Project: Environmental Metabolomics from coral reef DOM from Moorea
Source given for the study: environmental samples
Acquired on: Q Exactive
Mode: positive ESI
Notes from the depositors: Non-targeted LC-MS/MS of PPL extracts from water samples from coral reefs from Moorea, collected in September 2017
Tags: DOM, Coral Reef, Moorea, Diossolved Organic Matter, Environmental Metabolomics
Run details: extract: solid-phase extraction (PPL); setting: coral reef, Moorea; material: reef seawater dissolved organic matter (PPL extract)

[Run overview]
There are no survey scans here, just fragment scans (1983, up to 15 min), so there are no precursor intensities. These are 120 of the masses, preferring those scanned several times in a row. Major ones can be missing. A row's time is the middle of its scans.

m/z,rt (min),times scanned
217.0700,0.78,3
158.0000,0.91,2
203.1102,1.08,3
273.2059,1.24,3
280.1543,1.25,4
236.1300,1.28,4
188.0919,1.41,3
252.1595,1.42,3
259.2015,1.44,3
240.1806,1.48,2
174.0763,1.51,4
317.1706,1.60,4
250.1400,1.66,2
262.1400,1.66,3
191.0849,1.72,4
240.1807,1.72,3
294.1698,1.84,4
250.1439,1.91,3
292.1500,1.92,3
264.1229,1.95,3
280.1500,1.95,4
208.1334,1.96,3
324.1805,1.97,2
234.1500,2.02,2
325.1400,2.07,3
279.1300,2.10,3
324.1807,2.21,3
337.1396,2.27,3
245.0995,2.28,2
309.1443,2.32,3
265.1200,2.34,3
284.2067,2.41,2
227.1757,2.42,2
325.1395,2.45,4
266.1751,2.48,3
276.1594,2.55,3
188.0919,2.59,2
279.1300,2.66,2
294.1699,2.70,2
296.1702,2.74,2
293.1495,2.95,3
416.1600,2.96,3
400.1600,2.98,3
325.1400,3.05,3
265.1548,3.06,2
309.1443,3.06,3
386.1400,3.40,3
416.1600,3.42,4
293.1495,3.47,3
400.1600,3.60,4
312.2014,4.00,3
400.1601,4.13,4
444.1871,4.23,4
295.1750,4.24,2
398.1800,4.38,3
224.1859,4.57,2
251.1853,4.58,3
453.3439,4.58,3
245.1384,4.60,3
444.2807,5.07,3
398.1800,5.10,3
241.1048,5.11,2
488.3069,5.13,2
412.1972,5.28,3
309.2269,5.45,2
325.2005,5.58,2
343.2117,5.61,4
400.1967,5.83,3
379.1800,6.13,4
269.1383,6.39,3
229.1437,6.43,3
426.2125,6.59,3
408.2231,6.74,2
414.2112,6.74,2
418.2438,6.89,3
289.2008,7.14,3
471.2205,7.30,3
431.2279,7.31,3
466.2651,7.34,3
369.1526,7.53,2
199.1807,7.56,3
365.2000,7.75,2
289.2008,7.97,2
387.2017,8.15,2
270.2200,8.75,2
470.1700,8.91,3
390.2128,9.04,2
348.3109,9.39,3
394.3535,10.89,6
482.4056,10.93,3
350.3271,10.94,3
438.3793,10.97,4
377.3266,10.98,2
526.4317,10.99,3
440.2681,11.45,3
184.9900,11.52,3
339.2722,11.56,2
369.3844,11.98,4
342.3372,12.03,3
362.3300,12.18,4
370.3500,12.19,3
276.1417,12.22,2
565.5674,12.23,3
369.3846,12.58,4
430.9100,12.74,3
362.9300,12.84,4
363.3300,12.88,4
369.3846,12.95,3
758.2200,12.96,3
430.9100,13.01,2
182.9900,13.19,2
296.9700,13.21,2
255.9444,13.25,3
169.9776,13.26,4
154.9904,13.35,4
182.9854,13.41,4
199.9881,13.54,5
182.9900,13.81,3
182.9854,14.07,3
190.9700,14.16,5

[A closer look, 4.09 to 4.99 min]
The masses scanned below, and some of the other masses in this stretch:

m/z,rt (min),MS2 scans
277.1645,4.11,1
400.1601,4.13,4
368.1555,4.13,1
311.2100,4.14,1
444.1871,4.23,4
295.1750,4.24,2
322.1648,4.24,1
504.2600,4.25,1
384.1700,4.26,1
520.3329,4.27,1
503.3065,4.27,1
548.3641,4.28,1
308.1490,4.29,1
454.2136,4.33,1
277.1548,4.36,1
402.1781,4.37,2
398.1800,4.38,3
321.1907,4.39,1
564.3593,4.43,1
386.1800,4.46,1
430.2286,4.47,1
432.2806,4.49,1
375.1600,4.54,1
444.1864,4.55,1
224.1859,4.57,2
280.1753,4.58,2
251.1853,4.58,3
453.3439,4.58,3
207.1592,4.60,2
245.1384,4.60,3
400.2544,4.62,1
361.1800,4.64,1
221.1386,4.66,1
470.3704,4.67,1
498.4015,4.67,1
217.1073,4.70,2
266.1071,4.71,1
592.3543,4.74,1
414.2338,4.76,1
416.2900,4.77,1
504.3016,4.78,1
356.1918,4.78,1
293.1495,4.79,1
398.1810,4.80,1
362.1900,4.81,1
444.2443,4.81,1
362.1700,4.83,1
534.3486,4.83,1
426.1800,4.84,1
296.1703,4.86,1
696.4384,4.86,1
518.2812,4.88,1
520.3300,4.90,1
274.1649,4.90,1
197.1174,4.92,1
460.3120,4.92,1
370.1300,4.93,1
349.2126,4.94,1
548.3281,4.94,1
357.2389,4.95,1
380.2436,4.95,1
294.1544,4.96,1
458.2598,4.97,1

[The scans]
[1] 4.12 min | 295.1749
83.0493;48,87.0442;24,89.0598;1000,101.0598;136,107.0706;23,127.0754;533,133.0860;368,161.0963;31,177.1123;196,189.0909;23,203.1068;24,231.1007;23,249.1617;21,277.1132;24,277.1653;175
Ion C13H27O7+, likely [M+H]+ of C13H26O7; structure open. Estimated probability 0.88.

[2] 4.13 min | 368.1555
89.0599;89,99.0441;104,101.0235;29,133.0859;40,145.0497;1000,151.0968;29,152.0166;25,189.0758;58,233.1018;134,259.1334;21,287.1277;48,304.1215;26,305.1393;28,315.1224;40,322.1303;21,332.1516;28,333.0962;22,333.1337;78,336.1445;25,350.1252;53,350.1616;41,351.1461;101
Ion C14H26NO10+, likely [M+NH4]+ of C14H22O10; structure open. Estimated probability 0.94. Class: Carboxylic acids and derivatives.
Ranked candidates for C14H22O10 [M+NH4]+: O=C(O)CCC(=O)OCCOCCOCCOC(=O)CCC(=O)O, p=50%; something else, p=50%

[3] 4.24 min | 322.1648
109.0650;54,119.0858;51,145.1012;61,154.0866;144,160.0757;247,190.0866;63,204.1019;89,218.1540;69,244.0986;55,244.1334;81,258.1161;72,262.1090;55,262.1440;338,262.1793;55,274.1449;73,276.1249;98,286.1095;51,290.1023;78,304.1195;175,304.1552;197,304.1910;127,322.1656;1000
Assigned ions: 304.1552 C17H22NO4+, 262.1440 C15H20NO3+, 244.1334 C15H18NO2+, 204.1019 C12H14NO2+, 160.0757 C10H10NO+, 154.0866 C8H12NO2+. Tentative composition C17H24NO5+. Estimated probability 0.86.

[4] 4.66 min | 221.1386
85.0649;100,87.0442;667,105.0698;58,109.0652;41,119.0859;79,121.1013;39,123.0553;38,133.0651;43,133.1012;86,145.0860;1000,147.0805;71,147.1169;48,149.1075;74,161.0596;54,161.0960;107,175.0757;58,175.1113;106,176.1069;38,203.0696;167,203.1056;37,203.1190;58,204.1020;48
Ion C10H21O5+, likely [M+H]+ of C10H20O5; structure open. Estimated probability 0.95.

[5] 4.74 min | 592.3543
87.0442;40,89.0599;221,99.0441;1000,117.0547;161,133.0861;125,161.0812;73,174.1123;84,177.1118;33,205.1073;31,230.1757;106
Ion C25H54NO14+, likely [M+NH4]+ of C25H50O14; structure open. Estimated probability 0.98.
Ranked candidates for C25H50O14 [M+NH4]+: O=C(O)CCOCCOCCOCCOCCOCCOCCOCCOCCOCCOCCOCCO, p=9%; COC(=O)COCCOCCOCCOCCOCCOCCOCCOCCOCCOCCOCCO, p=4%; O=C(CCOCCOCCOCCOCCOCCOCCO)OCCOCCOCCOCCOCCO (in silico), p=3%; something else, p=84%

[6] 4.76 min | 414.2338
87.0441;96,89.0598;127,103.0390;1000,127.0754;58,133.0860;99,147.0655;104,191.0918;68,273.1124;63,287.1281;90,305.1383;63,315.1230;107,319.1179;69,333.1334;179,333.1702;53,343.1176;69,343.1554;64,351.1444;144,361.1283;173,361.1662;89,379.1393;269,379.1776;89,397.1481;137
Ion C17H36NO10+, likely [M+NH4]+ of C17H32O10; structure open. Estimated probability 0.93. Class: Carboxylic acids and derivatives.

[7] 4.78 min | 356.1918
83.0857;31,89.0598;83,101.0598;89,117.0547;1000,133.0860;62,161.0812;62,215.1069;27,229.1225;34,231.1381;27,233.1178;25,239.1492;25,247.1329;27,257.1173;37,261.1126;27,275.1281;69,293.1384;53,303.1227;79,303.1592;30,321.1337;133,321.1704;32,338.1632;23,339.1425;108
Tentatively COC(=O)COCCOCCOCCOCCOCC(=O)OC or a related isomer (C14H26O9, [M+NH4]+). Estimated probability 0.51.
Ranked candidates for C14H26O9 [M+NH4]+: COC(=O)COCCOCCOCCOCCOCC(=O)OC, p=8%; O=C(O)CCOCCOCCOCCOCCOCCC(=O)O, p=5%; something else, p=87%

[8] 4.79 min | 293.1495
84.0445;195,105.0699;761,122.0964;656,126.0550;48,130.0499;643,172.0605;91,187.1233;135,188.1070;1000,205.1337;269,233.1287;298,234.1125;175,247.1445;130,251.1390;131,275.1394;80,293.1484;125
[M+H]+ of C15H20N2O4, probably 2-acetamido-5-oxo-5-(2-phenylethylamino)pentanoic acid, CC(=O)NC(CCC(=O)NCCc1ccccc1)C(=O)O. Estimated probability 0.70. Class: Carboxylic acids and derivatives.
Ranked candidates for C15H20N2O4 [M+H]+: 2-acetamido-5-oxo-5-(2-phenylethylamino)pentanoic acid, CC(=O)NC(CCC(=O)NCCc1ccccc1)C(=O)O, p=70%; something else, p=30%

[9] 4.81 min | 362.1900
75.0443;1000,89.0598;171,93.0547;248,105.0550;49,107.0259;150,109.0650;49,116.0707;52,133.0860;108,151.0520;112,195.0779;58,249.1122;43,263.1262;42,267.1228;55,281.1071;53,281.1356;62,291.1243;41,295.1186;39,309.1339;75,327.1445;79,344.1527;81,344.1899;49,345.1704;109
Low-mass fragments fit 133.0860 C6H13O3+, 116.0707 C5H10NO2+, 93.0547 C3H9O3+, 89.0598 C4H9O2+, 75.0443 C3H7O2+. Possible markers: 89.0598 (polyethylene glycol unit).

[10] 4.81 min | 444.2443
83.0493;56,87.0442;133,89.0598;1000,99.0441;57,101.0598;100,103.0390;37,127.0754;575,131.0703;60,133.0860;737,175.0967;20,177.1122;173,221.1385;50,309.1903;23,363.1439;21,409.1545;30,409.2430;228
Fragments: 133.0860 C6H13O3+, 89.0598 C4H9O2+. Tentative composition C18H38NO11+. Estimated probability 0.53.

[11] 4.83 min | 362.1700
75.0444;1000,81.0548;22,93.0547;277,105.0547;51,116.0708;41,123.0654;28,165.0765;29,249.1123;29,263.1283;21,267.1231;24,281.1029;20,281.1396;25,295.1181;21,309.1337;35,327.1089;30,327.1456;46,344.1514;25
Low-mass fragments fit 105.0547 C4H9O3+, 93.0547 C3H9O3+, 75.0444 C3H7O2+.

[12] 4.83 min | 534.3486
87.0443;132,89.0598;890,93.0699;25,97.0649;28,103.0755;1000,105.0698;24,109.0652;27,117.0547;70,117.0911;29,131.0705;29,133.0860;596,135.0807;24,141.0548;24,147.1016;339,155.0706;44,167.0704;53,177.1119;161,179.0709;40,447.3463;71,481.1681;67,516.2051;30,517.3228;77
[M+NH4]+ of C23H48O12, probably COCCOCCOCCOCCOCCOCCOCCOCCOCCOCCOCCO. Estimated probability 0.75.
Ranked candidates for C23H48O12 [M+NH4]+: COCCOCCOCCOCCOCCOCCOCCOCCOCCOCCOCCO, p=75%; something else, p=25%

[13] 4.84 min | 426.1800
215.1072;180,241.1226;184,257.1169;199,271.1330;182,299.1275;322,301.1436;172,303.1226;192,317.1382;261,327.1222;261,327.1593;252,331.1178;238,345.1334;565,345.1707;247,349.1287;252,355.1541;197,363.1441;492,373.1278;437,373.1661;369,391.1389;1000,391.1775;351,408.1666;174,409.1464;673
Unknown.

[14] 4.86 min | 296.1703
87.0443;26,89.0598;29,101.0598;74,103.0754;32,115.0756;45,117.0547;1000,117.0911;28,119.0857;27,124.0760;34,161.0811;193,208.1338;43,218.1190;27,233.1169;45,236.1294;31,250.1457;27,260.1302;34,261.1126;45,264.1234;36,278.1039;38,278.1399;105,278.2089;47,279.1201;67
Tentative composition C12H26NO7+. The call may need more than this one scan. Estimated probability 0.56.

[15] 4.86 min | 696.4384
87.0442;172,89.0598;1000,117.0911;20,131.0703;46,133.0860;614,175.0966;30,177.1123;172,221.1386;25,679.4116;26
[M+NH4]+ of C30H62O16, probably HO-PEG15-OH, OCCOCCOCCOCCOCCOCCOCCOCCOCCOCCOCCOCCOCCOCCOCCO. Estimated probability 0.89.
Ranked candidates for C30H62O16 [M+NH4]+: HO-PEG15-OH, OCCOCCOCCOCCOCCOCCOCCOCCOCCOCCOCCOCCOCCOCCOCCO, p=89%; something else, p=11%

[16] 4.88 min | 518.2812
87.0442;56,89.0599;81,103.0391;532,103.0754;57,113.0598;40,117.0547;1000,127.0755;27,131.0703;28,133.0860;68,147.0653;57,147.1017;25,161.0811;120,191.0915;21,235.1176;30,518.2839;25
Assigned ions: 161.0811 C7H13O4+, 117.0547 C5H9O3+, 103.0391 C4H7O3+. Tentatively COC(=O)COCCOCCOCCOCCOCCOCCOCCOCCOCC(=O)O (C21H40O13, [M+NH4]+). Estimated probability 0.67. Class: Carboxylic acids and derivatives.
Ranked candidates for C21H40O13 [M+NH4]+: COC(=O)COCCOCCOCCOCCOCCOCCOCCOCCOCC(=O)O, p=67%; something else, p=33%

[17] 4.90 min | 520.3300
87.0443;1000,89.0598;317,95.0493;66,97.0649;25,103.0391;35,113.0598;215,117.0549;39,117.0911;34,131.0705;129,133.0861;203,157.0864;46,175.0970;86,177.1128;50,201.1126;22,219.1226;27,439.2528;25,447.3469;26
Tentative formulas, best first: C26H50NO7S+ 0.28. Low-mass fragments fit 133.0861 C6H13O3+, 131.0705 C6H11O3+, 113.0598 C6H9O2+, 89.0598 C4H9O2+, 87.0443 C4H7O2+. Possible markers: 133.0861 (polyethylene glycol unit), 89.0598 (polyethylene glycol unit).

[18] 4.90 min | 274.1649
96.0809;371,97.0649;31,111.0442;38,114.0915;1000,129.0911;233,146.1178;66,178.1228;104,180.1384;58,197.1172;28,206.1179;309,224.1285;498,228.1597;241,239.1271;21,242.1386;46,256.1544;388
Tentatively 6-[(6-methoxy-6-oxohexyl)amino]-6-oxohexanoic acid, COC(=O)CCCCCNC(=O)CCCCC(=O)O (C13H23NO5, [M+H]+). Estimated probability 0.67. Class: Fatty Acyls.
Ranked candidates for C13H23NO5 [M+H]+: 6-[(6-methoxy-6-oxohexyl)amino]-6-oxohexanoic acid, COC(=O)CCCCCNC(=O)CCCCC(=O)O, p=67%; something else, p=33%

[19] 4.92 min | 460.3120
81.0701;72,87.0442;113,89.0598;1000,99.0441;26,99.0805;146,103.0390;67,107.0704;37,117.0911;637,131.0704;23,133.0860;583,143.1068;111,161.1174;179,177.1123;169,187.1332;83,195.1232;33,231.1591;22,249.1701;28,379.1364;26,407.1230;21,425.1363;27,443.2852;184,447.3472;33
Assigned ions: 443.2852 C20H43O10+, 133.0860 C6H13O3+, 117.0911 C6H13O2+, 89.0598 C4H9O2+. [M+NH4]+ of C20H42O10, probably PEG-10EO, CCOCCOCCOCCOCCOCCOCCOCCOCCOCCO. Estimated probability 0.71. Class: Organooxygen compounds.
Ranked candidates for C20H42O10 [M+NH4]+: PEG-10EO, CCOCCOCCOCCOCCOCCOCCOCCOCCOCCO, p=71%; something else, p=29%

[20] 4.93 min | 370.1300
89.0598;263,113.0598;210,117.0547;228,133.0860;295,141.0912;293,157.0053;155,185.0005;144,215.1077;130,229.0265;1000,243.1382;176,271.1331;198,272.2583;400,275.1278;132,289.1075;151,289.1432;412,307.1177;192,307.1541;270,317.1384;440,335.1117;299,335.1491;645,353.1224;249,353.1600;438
Low-mass fragments fit 141.0912 C8H13O2+, 133.0860 C6H13O3+, 117.0547 C5H9O3+, 113.0598 C6H9O2+, 89.0598 C4H9O2+. Possible markers: 133.0860 (polyethylene glycol unit), 89.0598 (polyethylene glycol unit).

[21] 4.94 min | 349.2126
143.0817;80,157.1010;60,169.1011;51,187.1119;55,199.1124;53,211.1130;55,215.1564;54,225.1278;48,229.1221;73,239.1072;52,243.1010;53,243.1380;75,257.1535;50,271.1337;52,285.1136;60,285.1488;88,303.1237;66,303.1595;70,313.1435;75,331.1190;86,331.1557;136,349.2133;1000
Likely calcium adduct ion: CaC13H33N4O4+. Estimated probability 0.56.

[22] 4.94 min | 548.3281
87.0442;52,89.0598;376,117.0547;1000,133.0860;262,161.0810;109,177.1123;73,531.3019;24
[M+NH4]+ of C23H46O13, probably COC(=O)COCCOCCOCCOCCOCCOCCOCCOCCOCCOCCO. Estimated probability 0.73. Class: Carboxylic acids and derivatives.
Ranked candidates for C23H46O13 [M+NH4]+: COC(=O)COCCOCCOCCOCCOCCOCCOCCOCCOCCOCCO, p=73%; O=C(O)CCOCCOCCOCCOCCOCCOCCOCCOCCOCCOCCO, p=4%; something else, p=23%

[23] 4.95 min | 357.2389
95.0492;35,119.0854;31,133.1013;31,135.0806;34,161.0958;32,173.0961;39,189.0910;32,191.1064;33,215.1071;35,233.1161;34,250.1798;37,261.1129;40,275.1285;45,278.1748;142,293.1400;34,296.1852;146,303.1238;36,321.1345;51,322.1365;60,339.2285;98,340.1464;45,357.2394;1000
Ion formula C18H33N2O5+; adduct and structure open. This scan alone may not settle the call. Estimated probability 0.97.

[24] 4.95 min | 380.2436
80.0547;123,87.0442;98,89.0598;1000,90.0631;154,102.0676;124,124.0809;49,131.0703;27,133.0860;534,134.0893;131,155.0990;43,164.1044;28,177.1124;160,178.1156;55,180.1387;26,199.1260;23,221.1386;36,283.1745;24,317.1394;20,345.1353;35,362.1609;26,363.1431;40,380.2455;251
Tentative composition C21H34NO5+. Estimated probability 0.88.

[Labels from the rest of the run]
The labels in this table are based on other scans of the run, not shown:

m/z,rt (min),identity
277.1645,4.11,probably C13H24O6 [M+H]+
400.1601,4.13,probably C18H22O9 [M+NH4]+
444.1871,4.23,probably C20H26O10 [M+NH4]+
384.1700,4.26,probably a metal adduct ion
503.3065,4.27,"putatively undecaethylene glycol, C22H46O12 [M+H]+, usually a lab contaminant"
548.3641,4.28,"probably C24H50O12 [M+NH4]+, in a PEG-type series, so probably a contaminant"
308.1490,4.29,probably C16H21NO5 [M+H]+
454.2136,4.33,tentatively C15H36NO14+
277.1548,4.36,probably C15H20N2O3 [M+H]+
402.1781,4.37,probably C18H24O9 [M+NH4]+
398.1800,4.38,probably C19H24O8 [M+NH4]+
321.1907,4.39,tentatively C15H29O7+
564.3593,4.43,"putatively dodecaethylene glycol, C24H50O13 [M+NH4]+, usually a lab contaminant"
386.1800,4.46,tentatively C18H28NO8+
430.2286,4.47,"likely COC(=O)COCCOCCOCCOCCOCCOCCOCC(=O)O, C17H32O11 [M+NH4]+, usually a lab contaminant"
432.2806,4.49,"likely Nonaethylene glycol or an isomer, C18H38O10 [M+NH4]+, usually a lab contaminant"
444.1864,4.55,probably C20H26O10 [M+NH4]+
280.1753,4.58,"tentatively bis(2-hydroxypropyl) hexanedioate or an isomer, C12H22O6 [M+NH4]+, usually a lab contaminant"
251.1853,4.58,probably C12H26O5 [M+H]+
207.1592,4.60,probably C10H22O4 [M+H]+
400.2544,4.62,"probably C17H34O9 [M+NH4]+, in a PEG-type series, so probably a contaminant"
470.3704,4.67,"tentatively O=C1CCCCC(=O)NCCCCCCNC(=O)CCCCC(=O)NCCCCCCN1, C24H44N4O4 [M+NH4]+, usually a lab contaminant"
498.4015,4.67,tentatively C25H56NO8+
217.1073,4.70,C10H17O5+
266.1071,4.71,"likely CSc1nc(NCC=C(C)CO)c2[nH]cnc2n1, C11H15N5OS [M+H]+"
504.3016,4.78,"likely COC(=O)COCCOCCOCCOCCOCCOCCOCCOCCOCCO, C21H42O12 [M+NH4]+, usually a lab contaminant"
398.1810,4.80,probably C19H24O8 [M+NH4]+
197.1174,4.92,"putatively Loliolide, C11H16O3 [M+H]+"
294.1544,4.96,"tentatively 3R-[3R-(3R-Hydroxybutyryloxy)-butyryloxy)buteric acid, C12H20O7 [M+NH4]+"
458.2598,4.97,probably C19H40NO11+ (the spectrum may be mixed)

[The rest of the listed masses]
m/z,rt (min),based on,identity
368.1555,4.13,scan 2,probably C14H22O10 [M+NH4]+
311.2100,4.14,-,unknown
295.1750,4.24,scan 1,probably C13H26O7 [M+H]+
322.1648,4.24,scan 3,tentatively C17H24NO5+
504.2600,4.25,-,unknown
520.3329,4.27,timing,"probably [M+NH4]+ of the molecule that gives 503.3065 (putatively undecaethylene glycol), usually a lab contaminant"
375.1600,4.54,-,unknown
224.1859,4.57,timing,probably [M+NH4]+ of the molecule that gives 207.1592 (C10H22O4)
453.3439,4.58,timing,"probably [M+H]+ of the molecule that gives 470.3704 (tentatively O=C1CCCCC(=O)NCCCCCCNC(=O)CCCCC(=O)NCCCCCCN1), usually a lab contaminant"
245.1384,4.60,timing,"probably [M+H-H2O]+ of the molecule that gives 280.1753 (tentatively bis(2-hydroxypropyl) hexanedioate or an isomer), usually a lab contaminant"
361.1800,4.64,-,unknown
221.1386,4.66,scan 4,probably C10H20O5 [M+H]+
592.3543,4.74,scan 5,"probably C25H50O14 [M+NH4]+, in a PEG-type series, so probably a contaminant"
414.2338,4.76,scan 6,probably C17H32O10 [M+NH4]+
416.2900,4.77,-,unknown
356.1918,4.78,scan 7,"tentatively COC(=O)COCCOCCOCCOCCOCC(=O)OC or an isomer, C14H26O9 [M+NH4]+, usually a lab contaminant"
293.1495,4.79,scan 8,"likely 2-acetamido-5-oxo-5-(2-phenylethylamino)pentanoic acid, C15H20N2O4 [M+H]+"
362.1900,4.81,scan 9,unknown
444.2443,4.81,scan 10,tentatively C18H38NO11+
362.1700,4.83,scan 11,unknown
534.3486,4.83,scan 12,"likely COCCOCCOCCOCCOCCOCCOCCOCCOCCOCCOCCO, C23H48O12 [M+NH4]+, usually a lab contaminant"
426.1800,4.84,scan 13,unknown
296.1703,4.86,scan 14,tentatively C12H26NO7+
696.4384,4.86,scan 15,"likely HO-PEG15-OH, C30H62O16 [M+NH4]+, usually a lab contaminant"
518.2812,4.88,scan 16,"tentatively COC(=O)COCCOCCOCCOCCOCCOCCOCCOCCOCC(=O)O, C21H40O13 [M+NH4]+, usually a lab contaminant"
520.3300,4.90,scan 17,unknown
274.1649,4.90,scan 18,"tentatively 6-[(6-methoxy-6-oxohexyl)amino]-6-oxohexanoic acid, C13H23NO5 [M+H]+, usually a lab contaminant"
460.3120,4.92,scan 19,"likely PEG-10EO, C20H42O10 [M+NH4]+, usually a lab contaminant"
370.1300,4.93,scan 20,unknown
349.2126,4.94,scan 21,probably a calcium adduct ion
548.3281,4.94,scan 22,"likely COC(=O)COCCOCCOCCOCCOCCOCCOCCOCCOCCOCCO, C23H46O13 [M+NH4]+, usually a lab contaminant"
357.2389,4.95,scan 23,probably C18H33N2O5+
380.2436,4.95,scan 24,tentatively C21H34NO5+

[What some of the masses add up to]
- At 4.27 min, 2 masses probably come from one molecule, putatively undecaethylene glycol (C22H46O12), usually a lab contaminant: 503.3065 [M+H]+ and 520.3329 [M+NH4]+.
- At 4.58 min, 2 masses probably come from one molecule, tentatively bis(2-hydroxypropyl) hexanedioate or an isomer (C12H22O6), usually a lab contaminant: 280.1753 [M+NH4]+ and 245.1384 [M+H-H2O]+.
- At 4.60 min, 2 masses probably come from one molecule, C10H22O4: 207.1592 [M+H]+ and 224.1859 [M+NH4]+.
- At 4.67 min, 2 masses probably come from one molecule, tentatively O=C1CCCCC(=O)NCCCCCCNC(=O)CCCCC(=O)NCCCCCCN1 (C24H44N4O4), usually a lab contaminant: 470.3704 [M+NH4]+ and 453.3439 [M+H]+.